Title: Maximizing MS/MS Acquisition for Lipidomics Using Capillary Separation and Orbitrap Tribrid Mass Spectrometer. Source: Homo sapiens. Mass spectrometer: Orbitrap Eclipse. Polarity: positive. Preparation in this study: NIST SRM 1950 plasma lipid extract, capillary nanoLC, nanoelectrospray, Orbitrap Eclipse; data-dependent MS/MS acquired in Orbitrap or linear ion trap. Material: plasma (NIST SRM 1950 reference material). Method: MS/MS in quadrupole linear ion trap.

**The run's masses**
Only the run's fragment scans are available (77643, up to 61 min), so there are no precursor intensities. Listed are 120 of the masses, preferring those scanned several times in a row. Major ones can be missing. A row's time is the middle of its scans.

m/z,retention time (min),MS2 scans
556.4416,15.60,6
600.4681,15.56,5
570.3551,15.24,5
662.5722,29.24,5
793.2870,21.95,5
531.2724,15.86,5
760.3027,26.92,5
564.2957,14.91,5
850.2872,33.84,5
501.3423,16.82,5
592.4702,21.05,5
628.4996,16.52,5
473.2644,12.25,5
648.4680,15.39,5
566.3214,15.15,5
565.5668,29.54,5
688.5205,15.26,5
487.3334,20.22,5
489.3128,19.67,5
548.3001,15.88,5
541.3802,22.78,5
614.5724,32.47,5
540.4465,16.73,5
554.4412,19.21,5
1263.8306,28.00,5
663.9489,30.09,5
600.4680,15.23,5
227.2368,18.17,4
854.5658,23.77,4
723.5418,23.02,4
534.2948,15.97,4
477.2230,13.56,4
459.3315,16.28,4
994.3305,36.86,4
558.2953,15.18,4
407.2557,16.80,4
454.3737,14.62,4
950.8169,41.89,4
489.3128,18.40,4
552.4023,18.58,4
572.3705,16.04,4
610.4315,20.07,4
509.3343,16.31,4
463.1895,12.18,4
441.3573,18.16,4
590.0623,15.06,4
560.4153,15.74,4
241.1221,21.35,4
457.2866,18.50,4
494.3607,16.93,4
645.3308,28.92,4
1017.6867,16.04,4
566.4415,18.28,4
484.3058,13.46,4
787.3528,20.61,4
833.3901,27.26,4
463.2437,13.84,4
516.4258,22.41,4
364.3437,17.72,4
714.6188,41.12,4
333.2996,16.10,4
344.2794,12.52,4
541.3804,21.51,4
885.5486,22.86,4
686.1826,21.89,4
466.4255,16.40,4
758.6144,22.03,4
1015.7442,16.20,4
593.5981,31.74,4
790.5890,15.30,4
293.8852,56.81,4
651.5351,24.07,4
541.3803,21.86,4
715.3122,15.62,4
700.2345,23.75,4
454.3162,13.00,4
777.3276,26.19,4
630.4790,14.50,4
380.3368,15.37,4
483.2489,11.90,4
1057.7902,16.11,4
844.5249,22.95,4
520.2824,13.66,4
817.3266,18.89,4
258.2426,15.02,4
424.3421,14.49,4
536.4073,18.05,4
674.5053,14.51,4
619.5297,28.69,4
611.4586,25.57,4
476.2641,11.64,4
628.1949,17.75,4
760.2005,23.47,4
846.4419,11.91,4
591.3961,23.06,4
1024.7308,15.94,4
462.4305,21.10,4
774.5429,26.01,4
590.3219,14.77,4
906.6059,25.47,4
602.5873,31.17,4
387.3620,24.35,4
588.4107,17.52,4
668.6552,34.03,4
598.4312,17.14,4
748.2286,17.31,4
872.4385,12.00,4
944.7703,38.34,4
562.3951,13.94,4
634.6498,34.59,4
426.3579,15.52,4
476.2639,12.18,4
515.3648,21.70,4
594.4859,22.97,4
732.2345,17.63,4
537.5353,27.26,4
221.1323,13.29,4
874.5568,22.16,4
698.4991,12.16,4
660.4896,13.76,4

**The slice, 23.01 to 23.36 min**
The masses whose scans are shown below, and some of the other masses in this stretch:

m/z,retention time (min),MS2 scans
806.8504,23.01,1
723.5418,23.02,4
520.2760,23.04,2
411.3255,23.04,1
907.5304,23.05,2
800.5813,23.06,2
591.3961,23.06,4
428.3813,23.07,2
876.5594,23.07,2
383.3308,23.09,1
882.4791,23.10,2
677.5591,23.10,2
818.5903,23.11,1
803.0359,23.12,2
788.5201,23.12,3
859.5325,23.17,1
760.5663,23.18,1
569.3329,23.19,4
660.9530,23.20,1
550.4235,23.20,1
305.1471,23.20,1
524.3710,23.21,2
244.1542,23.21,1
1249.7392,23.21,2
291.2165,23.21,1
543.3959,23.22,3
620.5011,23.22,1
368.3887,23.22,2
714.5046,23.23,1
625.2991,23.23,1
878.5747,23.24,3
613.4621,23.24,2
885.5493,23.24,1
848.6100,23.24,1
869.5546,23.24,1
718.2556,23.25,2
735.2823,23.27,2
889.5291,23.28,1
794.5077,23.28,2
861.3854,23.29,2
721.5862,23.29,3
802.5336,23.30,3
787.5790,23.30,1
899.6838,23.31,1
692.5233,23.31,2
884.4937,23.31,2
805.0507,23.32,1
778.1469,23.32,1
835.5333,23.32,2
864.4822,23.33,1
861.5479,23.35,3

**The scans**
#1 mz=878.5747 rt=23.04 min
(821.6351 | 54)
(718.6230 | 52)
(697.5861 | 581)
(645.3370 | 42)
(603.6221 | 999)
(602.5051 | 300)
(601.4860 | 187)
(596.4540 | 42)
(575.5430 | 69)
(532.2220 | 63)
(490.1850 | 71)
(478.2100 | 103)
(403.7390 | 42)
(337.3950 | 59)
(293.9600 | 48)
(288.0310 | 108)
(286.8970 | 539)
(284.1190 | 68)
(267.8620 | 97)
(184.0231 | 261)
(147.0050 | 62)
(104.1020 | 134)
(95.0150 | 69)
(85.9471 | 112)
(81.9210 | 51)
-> Ion formula C45H85NO13P+; adduct and structure open. A better scan would help confirm this. Much of the strong signal is not assigned to this ion.

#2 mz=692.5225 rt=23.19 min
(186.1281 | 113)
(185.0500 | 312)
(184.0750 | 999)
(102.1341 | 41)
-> Likely the lipid PC 29:0 (C37H74NO8P, [M+H]+).
Assigned peaks:
- m/z 186.1281 C13H16N+
- m/z 184.0750 C12H10NO+

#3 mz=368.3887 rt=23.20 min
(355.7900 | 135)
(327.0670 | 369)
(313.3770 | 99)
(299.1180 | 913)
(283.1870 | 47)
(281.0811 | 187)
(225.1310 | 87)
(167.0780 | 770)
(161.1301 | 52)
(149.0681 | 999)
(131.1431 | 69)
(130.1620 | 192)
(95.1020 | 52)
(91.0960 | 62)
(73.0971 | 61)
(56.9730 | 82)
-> Best ion formula, uncertain: C24H50NO+. Much of the strong signal is not assigned to this ion.

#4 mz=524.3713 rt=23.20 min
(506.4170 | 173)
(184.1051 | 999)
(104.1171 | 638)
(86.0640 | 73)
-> Ion formula C26H55NO7P+; adduct and structure open. A better scan would help confirm this. Much of the strong signal is not assigned to this ion.

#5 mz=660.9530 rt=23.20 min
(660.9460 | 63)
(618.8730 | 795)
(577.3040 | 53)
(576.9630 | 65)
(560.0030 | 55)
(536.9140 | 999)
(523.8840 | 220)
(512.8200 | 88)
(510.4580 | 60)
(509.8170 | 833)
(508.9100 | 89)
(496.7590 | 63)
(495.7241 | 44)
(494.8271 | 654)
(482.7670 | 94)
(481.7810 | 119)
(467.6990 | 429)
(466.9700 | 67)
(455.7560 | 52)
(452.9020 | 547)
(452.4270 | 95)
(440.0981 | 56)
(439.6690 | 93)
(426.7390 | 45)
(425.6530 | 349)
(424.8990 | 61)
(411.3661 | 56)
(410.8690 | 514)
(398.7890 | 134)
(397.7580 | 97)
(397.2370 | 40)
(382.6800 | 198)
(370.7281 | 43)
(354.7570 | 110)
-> Reads as inorganic or metal-containing ion.

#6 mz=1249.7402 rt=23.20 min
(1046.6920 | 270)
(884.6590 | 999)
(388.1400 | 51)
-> Tentatively CCCCCCCCCCCCCC=CC(O)C(COC1OC(CO)C(OC2OC(CO)C(OC3OC(CO)C(O)C(O)C3NC(C)=O)C(OC3OC(CO)C(O)C(O)C3O)C2O)C(O)C1O)NC(=O)CCCCCCCCCCCCCCC or a related isomer (C60H110N2O23, [M+Na]+). Class: Sphingolipids. A better scan would help confirm this.
Assigned peaks:
- m/z 884.6590 C51H91NNaO9+

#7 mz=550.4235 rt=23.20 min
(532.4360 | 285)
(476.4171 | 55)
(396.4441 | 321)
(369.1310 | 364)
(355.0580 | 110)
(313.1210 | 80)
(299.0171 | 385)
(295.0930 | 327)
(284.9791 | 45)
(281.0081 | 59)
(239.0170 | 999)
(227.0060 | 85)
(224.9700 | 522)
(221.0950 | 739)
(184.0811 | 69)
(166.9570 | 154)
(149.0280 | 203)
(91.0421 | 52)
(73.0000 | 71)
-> Best ion formula, uncertain: C29H61NO6P+. Much of the strong signal is not assigned to this ion.

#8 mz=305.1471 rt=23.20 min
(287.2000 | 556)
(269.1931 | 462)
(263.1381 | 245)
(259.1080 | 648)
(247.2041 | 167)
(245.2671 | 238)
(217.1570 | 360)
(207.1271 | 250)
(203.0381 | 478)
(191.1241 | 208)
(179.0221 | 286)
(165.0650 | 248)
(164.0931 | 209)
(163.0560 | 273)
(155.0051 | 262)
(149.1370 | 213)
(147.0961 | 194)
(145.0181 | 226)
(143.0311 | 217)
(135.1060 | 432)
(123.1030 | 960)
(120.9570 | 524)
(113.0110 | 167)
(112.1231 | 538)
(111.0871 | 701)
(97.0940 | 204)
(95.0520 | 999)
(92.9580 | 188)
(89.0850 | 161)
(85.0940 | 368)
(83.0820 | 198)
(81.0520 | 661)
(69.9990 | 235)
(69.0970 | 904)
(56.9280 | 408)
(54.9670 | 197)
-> Best ion formula, uncertain: C14H22N2NaO4+. Another ion of the same compound would help confirm this. Much of the strong signal is not assigned to this ion.

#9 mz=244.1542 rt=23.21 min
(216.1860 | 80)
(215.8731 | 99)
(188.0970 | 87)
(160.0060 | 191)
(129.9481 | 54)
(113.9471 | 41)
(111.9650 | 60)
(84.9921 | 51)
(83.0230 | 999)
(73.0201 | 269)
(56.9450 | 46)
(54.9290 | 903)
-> Best ion formula, uncertain: C12H22NO4+. Much of the strong signal is not assigned to this ion.

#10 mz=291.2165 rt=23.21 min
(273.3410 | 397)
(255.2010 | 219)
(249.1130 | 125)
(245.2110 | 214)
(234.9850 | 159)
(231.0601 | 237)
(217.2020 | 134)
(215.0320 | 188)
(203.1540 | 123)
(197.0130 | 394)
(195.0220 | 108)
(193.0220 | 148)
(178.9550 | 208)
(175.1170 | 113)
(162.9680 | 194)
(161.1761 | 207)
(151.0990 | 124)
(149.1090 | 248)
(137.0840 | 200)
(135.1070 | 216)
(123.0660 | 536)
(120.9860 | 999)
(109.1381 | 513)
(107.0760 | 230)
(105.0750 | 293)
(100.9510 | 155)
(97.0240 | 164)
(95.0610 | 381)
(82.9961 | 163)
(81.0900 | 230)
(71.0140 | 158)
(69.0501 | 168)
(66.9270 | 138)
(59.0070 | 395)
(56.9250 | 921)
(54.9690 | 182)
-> Mass differences fit CH2O2 to 245.2110.

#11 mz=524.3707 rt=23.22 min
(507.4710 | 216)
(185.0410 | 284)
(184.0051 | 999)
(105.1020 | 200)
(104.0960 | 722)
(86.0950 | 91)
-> Best ion formula, uncertain: C26H55NO7P+. A better scan would help confirm this. Much of the strong signal is not assigned to this ion.

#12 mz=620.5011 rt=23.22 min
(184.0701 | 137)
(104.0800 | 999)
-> Best ion formula, uncertain: C34H71NO6P+. Much of the strong signal is not assigned to this ion.

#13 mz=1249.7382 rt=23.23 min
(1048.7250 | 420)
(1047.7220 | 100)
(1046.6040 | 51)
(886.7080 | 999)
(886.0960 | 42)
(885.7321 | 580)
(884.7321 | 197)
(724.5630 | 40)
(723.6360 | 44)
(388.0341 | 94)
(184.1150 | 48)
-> Tentatively CCCCCCCCCCCCCC=CC(O)C(COC1OC(CO)C(OC2OC(CO)C(OC3OC(CO)C(O)C(O)C3NC(C)=O)C(OC3OC(CO)C(O)C(O)C3O)C2O)C(O)C1O)NC(=O)CCCCCCCCCCCCCCC or a related isomer (C60H110N2O23, [M+Na]+). Class: Sphingolipids. A better scan would help confirm this.
Assigned peaks:
- m/z 1047.7220 C53H104N2NaO16+
- m/z 388.0341 C10H14NO15+

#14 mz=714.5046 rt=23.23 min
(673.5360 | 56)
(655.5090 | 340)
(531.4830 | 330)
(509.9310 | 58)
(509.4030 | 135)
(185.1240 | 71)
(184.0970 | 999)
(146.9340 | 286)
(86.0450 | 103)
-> Appears at about the same time as scan 2, and the two masses fit one molecule, C37H74NO8P, as [M+H]+ there and [M+Na]+ here. Likely the lipid PC 29:0 (C37H74NO8P, [M+Na]+). Another ion of the same compound would help confirm this.
Assigned peaks:
- m/z 184.0970 C9H14NO3+

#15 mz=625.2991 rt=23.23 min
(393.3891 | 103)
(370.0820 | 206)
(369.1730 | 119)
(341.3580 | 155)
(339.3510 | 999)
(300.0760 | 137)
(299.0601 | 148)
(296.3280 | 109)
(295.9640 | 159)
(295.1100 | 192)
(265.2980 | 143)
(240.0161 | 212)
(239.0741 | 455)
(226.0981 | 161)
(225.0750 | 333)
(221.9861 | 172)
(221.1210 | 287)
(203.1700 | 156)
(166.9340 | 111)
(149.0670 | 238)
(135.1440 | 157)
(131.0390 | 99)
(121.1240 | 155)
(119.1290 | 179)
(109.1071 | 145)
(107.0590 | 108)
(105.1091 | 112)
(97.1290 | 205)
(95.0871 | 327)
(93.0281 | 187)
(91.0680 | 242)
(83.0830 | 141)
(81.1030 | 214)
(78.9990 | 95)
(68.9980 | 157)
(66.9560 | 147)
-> Not annotated.

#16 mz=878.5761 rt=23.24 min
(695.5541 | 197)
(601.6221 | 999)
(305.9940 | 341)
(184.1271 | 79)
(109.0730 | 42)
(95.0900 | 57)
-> Best ion formula, uncertain: C45H85NO13P+.

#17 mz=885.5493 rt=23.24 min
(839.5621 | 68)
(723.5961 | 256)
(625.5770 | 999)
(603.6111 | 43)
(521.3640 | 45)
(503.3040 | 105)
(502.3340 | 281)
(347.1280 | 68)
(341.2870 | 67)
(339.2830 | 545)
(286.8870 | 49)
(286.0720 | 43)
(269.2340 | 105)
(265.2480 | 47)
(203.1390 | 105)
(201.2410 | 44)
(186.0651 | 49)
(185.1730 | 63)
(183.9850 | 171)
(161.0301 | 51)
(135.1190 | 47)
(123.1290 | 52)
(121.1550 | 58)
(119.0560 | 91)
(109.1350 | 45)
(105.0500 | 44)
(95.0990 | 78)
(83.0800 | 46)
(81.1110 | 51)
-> Ion formula C47H82O13P+; adduct and structure open. A better scan would help confirm this.

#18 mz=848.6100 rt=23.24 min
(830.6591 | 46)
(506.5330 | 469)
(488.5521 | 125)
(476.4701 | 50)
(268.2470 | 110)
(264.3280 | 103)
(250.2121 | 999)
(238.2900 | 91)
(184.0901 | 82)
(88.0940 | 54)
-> Ion formula C45H86NO13+; adduct and structure open. A better scan would help confirm this. Much of the strong signal is not assigned to this ion.

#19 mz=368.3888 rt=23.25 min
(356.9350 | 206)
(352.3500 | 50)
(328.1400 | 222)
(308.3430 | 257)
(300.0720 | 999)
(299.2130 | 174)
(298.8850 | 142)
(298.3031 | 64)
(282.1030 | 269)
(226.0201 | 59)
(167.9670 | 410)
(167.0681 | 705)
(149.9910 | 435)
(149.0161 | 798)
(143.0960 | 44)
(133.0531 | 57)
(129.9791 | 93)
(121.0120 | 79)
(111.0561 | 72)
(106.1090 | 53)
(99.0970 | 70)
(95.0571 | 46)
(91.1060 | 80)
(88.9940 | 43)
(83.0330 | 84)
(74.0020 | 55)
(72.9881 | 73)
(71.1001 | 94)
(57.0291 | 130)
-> Reads as siloxane background ion. A better scan would help confirm this.

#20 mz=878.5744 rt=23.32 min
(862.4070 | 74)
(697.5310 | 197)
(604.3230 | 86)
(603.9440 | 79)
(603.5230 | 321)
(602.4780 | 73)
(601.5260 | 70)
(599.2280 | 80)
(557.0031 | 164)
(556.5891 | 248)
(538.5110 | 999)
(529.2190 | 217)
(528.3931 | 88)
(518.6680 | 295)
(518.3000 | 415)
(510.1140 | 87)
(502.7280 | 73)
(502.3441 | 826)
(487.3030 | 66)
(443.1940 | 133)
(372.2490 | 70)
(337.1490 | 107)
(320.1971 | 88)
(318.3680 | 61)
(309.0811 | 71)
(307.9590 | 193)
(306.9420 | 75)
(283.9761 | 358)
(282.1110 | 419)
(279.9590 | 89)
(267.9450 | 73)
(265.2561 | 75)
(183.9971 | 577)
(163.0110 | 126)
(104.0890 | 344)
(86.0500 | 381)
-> Best ion formula, uncertain: C45H85NO13P+.

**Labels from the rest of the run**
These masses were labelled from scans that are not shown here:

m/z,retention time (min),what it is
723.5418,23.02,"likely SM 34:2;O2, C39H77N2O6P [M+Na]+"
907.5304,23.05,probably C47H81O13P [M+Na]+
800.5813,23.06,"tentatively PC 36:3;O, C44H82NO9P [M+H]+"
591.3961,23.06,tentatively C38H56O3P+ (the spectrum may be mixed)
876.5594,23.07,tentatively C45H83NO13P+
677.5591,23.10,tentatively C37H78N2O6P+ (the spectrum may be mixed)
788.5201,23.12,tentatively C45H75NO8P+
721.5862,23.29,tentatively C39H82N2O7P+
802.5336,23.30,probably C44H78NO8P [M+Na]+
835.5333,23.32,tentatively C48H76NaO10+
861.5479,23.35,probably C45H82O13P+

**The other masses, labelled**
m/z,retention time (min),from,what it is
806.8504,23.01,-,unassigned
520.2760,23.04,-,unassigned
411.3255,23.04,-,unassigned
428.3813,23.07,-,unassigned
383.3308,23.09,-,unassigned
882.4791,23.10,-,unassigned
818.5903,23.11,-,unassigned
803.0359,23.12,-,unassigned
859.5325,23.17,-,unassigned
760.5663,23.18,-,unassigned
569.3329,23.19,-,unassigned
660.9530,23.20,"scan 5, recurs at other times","probably an inorganic or metal-containing ion (perhaps background, or a peak's tail)"
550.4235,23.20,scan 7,tentatively C29H61NO6P+ (the spectrum may be mixed)
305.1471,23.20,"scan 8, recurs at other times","tentatively C14H22N2NaO4+ (the spectrum may be mixed) (perhaps background, or a peak's tail)"
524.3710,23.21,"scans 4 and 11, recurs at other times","probably C26H55NO7P+ (the spectrum may be mixed) (perhaps background, or a peak's tail)"
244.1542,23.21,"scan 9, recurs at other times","tentatively C12H22NO4+ (the spectrum may be mixed) (perhaps background, or a peak's tail)"
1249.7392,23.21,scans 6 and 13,"tentatively CCCCCCCCCCCCCC=CC(O)C(COC1OC(CO)C(OC2OC(CO)C(OC3OC(CO)C(O)C(O)C3NC(C)=O)C(OC3OC(CO)C(O)C(O)C3O)C2O)C(O)C1O)NC(=O)CCCCCCCCCCCCCCC or an isomer, C60H110N2O23 [M+Na]+"
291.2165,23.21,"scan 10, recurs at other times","unassigned (perhaps background, or a peak's tail)"
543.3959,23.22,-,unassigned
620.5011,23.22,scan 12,tentatively C34H71NO6P+ (the spectrum may be mixed)
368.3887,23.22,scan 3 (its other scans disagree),tentatively C24H50NO+ (the spectrum may be mixed)
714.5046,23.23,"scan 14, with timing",probably [M+Na]+ of the molecule that gives 692.5233 (likely PC 29:0)
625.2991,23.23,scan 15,unassigned
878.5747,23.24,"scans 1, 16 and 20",probably C45H85NO13P+ (the spectrum may be mixed)
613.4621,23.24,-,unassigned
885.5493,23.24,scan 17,probably C47H82O13P+
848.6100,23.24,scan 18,probably C45H86NO13+ (the spectrum may be mixed)
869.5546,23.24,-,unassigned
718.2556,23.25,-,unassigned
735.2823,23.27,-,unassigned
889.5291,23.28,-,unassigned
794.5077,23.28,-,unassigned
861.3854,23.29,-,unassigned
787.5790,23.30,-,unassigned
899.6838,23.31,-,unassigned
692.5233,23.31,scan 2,"likely PC 29:0, C37H74NO8P [M+H]+"
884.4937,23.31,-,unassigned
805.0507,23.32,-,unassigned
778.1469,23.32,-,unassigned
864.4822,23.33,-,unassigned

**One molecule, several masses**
- At 23.31 min, 2 masses probably come from one molecule, likely PC 29:0 (C37H74NO8P): 692.5233 [M+H]+ and 714.5046 [M+Na]+.